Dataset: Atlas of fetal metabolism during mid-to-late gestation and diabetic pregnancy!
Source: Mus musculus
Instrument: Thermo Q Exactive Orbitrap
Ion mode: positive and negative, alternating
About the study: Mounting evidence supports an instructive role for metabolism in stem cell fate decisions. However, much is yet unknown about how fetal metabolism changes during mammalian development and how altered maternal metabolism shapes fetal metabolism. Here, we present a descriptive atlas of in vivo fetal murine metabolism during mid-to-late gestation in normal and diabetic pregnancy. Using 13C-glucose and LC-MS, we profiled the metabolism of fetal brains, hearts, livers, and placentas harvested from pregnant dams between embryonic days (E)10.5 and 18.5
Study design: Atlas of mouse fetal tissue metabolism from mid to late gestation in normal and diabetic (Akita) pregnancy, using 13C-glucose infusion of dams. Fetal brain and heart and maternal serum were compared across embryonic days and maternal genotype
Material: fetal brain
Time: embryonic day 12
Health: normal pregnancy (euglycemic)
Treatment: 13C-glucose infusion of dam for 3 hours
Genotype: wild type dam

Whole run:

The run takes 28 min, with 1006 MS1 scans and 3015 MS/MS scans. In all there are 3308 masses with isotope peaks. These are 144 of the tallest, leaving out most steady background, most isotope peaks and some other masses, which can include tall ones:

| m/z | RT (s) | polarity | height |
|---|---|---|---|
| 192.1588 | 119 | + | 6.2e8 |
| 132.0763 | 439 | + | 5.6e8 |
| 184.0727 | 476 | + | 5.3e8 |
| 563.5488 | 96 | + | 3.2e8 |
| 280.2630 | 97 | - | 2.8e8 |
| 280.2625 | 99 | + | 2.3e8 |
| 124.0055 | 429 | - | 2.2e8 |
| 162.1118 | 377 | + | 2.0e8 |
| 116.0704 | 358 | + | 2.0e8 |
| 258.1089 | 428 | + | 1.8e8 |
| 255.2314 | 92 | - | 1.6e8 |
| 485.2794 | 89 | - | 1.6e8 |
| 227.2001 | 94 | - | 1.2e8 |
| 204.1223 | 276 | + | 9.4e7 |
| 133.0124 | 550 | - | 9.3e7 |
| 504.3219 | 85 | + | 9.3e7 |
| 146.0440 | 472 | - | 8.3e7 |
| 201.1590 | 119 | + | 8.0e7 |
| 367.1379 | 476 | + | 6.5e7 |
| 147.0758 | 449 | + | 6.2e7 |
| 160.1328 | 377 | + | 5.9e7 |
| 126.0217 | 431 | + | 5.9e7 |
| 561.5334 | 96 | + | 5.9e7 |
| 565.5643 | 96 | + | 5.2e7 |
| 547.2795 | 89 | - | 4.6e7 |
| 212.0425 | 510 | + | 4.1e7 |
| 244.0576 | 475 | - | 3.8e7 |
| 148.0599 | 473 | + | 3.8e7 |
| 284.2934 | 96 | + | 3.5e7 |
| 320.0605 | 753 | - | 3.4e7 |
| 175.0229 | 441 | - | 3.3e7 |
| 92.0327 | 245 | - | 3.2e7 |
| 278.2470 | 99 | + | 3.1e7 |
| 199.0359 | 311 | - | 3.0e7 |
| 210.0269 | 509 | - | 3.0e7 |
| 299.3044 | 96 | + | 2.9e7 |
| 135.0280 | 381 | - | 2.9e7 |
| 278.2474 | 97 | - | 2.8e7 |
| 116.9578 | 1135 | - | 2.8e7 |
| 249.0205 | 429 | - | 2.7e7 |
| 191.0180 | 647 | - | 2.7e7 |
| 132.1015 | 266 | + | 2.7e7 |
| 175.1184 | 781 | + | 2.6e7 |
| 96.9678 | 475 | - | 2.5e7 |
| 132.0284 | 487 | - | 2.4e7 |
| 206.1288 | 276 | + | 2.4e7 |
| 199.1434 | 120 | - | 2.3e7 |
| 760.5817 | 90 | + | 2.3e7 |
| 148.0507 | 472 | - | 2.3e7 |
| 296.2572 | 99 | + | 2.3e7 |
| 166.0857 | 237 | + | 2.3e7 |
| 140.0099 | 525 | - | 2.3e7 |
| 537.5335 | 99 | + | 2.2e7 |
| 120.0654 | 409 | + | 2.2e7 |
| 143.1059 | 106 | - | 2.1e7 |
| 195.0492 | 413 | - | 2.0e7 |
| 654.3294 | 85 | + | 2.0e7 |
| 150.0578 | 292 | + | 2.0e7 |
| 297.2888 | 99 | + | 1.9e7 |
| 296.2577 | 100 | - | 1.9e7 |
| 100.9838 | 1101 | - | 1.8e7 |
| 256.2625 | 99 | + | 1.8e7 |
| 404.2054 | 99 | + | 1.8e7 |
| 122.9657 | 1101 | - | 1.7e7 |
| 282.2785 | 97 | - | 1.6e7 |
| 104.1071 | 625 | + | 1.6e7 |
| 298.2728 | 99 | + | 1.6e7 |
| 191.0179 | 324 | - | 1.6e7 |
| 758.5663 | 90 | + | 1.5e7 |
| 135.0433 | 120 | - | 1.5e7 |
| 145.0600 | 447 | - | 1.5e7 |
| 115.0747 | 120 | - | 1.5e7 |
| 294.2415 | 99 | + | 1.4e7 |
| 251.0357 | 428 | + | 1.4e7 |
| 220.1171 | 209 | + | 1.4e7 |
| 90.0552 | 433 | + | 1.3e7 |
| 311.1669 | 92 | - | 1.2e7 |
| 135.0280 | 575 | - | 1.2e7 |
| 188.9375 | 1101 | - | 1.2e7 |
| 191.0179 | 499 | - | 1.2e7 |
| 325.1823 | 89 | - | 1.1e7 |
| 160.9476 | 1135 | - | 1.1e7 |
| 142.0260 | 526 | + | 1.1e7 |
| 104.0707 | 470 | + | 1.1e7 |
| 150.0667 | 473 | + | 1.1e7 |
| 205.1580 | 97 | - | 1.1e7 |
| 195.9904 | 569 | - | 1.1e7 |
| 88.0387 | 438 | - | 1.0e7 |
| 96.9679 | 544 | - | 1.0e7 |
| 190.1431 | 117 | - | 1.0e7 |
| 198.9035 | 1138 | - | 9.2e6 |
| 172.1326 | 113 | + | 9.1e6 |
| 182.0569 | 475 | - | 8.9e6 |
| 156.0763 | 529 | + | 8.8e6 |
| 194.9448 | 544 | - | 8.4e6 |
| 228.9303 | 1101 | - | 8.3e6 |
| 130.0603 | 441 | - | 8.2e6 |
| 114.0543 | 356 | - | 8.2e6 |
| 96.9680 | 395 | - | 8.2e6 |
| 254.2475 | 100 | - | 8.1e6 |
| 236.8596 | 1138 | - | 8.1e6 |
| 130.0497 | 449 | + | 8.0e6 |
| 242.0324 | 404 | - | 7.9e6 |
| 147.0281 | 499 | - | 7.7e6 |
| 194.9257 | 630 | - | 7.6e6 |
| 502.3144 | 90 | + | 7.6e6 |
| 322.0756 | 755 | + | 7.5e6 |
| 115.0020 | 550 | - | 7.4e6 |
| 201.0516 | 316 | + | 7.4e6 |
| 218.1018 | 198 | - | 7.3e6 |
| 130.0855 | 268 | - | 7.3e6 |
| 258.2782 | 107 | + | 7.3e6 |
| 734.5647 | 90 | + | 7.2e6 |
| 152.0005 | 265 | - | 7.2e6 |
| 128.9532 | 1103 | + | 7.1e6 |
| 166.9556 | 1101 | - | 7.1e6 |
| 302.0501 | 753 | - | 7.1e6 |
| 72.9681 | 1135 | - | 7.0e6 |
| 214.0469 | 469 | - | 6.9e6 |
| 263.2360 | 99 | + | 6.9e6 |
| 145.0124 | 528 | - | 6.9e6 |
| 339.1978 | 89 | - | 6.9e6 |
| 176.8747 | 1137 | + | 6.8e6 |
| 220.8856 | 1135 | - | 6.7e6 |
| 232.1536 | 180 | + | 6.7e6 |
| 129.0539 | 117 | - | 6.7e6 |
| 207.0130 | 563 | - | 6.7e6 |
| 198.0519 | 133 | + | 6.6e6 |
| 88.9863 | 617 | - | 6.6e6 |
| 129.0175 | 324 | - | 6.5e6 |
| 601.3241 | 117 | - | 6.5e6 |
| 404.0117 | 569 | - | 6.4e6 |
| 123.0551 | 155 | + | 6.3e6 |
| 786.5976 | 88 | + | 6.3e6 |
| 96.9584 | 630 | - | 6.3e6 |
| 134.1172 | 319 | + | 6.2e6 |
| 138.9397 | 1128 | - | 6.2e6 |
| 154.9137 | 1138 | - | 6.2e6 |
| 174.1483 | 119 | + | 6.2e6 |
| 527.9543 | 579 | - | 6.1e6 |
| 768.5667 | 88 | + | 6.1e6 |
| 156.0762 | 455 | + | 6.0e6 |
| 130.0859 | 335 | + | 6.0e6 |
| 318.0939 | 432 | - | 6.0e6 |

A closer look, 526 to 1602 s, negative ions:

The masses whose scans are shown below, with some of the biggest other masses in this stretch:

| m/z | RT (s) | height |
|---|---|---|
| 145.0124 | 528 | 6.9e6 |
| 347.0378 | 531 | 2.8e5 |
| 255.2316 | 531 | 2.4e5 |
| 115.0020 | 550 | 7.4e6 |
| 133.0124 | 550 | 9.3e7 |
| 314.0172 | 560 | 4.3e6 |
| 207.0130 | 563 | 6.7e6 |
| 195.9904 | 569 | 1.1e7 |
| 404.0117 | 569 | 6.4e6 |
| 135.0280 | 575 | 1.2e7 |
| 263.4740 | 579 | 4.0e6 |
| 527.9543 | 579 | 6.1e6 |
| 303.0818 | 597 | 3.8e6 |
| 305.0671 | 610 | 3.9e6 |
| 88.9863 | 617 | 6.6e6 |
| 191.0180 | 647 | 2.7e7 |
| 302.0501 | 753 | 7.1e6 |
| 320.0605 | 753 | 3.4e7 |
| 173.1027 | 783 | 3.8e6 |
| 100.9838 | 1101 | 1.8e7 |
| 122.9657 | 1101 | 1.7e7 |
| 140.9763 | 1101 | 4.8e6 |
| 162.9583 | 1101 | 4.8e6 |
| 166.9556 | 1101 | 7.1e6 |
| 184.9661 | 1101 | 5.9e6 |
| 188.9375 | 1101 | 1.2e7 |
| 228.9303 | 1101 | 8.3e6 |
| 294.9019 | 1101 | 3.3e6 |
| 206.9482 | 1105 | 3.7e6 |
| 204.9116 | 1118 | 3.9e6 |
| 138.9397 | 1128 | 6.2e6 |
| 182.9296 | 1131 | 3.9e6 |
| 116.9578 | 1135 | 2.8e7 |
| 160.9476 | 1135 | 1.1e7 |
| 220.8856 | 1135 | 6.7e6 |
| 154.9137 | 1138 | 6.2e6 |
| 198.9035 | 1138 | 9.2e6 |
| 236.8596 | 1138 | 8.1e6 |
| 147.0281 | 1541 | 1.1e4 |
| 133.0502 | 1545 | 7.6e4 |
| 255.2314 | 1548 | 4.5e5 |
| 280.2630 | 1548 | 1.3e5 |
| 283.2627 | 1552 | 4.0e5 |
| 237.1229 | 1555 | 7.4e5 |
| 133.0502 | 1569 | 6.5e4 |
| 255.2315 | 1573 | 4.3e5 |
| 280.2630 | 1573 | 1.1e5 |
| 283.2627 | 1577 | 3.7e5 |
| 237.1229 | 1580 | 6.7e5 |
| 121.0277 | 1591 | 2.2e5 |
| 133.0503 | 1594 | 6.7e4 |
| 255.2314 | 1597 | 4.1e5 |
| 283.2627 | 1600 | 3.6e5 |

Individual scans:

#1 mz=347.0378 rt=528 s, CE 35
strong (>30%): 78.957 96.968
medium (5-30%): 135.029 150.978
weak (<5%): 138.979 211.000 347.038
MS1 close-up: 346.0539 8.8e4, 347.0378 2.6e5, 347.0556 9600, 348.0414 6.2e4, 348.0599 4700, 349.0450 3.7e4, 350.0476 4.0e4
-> Best ion formula, uncertain: C10H12N4O8P-. A better scan would help confirm this. Some main peaks are unassigned, so the spectrum may be mixed.

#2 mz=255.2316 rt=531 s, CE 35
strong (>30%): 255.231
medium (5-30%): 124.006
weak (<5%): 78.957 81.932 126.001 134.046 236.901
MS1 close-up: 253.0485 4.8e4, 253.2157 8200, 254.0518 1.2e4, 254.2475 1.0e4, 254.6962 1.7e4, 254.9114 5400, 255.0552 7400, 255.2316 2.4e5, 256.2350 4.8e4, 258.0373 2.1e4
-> Best ion formula, uncertain: C16H31O2-. A better scan would help confirm this.

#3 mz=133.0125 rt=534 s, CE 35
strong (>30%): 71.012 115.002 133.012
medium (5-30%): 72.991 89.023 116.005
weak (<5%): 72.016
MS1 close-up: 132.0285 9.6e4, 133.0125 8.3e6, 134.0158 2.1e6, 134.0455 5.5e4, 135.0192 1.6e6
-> Precursor loses H2O to 115.002, C2H4O2 to 72.991. Formula: undetermined. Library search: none.

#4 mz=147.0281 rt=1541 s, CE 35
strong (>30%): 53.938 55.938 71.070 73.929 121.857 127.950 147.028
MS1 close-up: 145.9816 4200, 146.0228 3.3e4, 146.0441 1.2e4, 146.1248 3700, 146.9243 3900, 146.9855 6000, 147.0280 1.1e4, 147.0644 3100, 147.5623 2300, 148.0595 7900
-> Likely inorganic or metal-containing ion. The spectrum may be mixed.

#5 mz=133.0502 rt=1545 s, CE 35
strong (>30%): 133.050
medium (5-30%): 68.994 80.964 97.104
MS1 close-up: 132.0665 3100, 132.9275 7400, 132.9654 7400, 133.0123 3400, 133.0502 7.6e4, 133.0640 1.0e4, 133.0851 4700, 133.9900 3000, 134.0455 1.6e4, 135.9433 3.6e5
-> Best ion formula, uncertain: C5H9O4-.

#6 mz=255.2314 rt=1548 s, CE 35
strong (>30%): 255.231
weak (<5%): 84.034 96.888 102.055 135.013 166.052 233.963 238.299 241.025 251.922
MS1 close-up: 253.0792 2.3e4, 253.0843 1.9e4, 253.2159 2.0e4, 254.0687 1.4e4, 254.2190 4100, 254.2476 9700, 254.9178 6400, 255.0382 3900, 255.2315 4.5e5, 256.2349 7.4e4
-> Best ion formula, uncertain: C16H31O2-.

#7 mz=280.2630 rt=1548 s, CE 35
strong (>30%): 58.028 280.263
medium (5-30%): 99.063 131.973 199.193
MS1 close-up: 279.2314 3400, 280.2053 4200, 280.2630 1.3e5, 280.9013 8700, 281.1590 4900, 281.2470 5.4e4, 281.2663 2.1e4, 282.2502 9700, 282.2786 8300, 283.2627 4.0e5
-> Best ion formula, uncertain: C18H34NO-.

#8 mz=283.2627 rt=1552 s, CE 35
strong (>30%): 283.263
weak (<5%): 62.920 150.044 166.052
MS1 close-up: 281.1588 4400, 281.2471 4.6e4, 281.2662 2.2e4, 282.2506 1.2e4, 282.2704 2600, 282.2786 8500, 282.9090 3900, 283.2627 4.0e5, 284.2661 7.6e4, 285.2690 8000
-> Best ion formula, uncertain: C18H35O2-.

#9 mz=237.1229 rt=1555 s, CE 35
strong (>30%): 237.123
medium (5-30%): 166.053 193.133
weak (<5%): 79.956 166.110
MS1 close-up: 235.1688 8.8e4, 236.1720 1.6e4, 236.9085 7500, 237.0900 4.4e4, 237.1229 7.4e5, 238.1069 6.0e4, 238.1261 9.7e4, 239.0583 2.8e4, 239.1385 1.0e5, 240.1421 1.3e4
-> Best ion formula, uncertain: C12H17N2O3-. A better scan would help confirm this.

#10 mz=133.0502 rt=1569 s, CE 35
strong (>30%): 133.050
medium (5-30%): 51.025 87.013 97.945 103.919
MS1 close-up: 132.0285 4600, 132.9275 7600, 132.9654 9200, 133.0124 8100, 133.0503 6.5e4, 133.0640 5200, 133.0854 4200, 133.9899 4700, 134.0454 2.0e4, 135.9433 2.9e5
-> Composition C5H9O4-; not identified further.

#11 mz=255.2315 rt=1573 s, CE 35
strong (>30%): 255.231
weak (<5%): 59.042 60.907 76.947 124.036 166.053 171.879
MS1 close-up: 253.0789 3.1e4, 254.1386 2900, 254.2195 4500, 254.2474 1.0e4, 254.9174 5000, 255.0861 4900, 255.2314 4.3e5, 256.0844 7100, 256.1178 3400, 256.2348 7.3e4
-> Best ion formula, uncertain: C16H31O2-.

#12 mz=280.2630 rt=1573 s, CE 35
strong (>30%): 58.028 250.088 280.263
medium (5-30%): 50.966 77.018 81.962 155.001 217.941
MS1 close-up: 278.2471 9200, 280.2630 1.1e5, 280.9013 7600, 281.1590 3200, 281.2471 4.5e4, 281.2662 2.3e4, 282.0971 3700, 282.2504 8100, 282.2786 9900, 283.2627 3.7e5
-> Composition C18H34NO-; not identified further. A better scan would help confirm this. Some main peaks are unassigned, so the spectrum may be mixed.

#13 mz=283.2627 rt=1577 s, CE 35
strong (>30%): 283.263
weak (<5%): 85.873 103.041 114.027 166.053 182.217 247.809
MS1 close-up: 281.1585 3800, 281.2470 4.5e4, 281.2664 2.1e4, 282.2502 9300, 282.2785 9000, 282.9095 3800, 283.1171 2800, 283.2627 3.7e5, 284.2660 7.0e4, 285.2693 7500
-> Best ion formula, uncertain: C18H35O2-.

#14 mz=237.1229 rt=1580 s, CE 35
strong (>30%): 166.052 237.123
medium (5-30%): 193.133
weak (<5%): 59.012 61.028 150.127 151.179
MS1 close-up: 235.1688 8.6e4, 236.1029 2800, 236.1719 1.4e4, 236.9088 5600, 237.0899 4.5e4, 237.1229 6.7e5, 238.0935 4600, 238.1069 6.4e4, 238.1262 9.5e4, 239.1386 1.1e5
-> Best ion formula, uncertain: C12H17N2O3-.

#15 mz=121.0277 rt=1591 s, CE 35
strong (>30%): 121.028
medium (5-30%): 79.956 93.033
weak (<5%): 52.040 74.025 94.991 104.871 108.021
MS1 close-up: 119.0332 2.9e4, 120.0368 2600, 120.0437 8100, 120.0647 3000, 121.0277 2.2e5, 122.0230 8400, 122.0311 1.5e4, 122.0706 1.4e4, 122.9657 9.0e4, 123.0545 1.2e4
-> Precursor loses CO to 93.033. Small ions: 74.025 C2H4NO2-. Possible markers: 74.025 (glycinate). Formula: undetermined. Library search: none.

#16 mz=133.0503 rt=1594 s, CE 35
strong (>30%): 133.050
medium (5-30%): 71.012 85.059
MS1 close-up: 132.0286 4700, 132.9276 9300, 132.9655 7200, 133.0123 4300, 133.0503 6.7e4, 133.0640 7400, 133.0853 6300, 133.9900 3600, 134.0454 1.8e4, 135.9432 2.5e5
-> Composition C5H9O4-; not identified further. A better scan would help confirm this.

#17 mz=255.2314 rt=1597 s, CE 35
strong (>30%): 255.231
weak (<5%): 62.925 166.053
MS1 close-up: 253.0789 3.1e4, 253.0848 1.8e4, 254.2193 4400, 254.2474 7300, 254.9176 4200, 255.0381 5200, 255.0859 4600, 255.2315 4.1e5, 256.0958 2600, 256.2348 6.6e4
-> Composition C16H31O2-; not identified further. A better scan would help confirm this.

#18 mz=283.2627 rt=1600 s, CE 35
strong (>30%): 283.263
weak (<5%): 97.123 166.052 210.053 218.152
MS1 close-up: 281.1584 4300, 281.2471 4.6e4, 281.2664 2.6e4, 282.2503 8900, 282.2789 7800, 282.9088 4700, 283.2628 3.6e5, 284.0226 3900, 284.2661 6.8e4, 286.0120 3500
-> Composition C18H35O2-; not identified further.

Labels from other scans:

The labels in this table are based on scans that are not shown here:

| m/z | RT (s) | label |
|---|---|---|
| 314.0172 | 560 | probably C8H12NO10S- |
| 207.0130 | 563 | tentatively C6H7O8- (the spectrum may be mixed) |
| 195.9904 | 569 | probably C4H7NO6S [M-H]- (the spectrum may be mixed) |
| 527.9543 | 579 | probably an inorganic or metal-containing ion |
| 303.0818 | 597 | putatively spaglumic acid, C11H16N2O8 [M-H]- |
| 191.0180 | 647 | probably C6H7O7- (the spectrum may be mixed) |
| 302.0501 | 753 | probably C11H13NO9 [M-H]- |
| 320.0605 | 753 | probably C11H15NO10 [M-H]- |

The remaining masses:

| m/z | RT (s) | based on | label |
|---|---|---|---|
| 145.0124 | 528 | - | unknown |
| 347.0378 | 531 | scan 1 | tentatively C10H12N4O8P- (the spectrum may be mixed) |
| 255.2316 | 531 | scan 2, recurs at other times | tentatively C16H31O2- (perhaps background, or a peak's tail) |
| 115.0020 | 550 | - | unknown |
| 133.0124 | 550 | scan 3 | unknown |
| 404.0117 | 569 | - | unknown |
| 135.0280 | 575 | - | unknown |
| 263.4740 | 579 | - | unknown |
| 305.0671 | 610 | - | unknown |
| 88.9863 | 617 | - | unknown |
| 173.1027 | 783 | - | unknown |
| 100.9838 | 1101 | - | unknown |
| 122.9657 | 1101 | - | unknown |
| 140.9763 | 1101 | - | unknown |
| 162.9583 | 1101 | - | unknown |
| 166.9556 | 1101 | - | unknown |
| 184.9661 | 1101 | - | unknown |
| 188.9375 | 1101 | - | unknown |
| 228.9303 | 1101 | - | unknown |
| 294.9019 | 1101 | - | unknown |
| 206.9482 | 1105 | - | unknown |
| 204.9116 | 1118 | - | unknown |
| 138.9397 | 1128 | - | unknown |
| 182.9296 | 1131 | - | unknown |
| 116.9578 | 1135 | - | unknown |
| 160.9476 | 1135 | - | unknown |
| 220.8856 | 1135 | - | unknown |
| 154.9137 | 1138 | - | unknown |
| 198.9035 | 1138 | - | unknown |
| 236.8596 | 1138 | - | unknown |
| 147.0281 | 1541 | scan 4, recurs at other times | probably an inorganic or metal-containing ion (perhaps background, or a peak's tail) |
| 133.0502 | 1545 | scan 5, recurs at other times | tentatively C5H9O4- (perhaps background, or a peak's tail) |
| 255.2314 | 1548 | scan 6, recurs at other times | tentatively C16H31O2- (perhaps background, or a peak's tail) |
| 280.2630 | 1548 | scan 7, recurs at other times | tentatively C18H34NO- (perhaps background, or a peak's tail) |
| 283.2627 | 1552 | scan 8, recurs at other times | tentatively C18H35O2- (perhaps background, or a peak's tail) |
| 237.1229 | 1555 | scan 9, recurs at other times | tentatively C12H17N2O3- (perhaps background, or a peak's tail) |
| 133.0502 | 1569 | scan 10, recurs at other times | probably C5H9O4- (perhaps background, or a peak's tail) |
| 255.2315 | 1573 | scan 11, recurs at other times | tentatively C16H31O2- (perhaps background, or a peak's tail) |
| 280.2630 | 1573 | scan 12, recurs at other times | probably C18H34NO- (the spectrum may be mixed) (perhaps background, or a peak's tail) |
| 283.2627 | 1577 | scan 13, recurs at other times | tentatively C18H35O2- (perhaps background, or a peak's tail) |
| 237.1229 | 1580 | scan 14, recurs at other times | tentatively C12H17N2O3- (perhaps background, or a peak's tail) |
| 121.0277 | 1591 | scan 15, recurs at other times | unknown (perhaps background, or a peak's tail) |
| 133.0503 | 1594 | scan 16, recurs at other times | probably C5H9O4- (perhaps background, or a peak's tail) |
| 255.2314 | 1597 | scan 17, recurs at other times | probably C16H31O2- (perhaps background, or a peak's tail) |
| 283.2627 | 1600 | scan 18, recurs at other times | probably C18H35O2- (perhaps background, or a peak's tail) |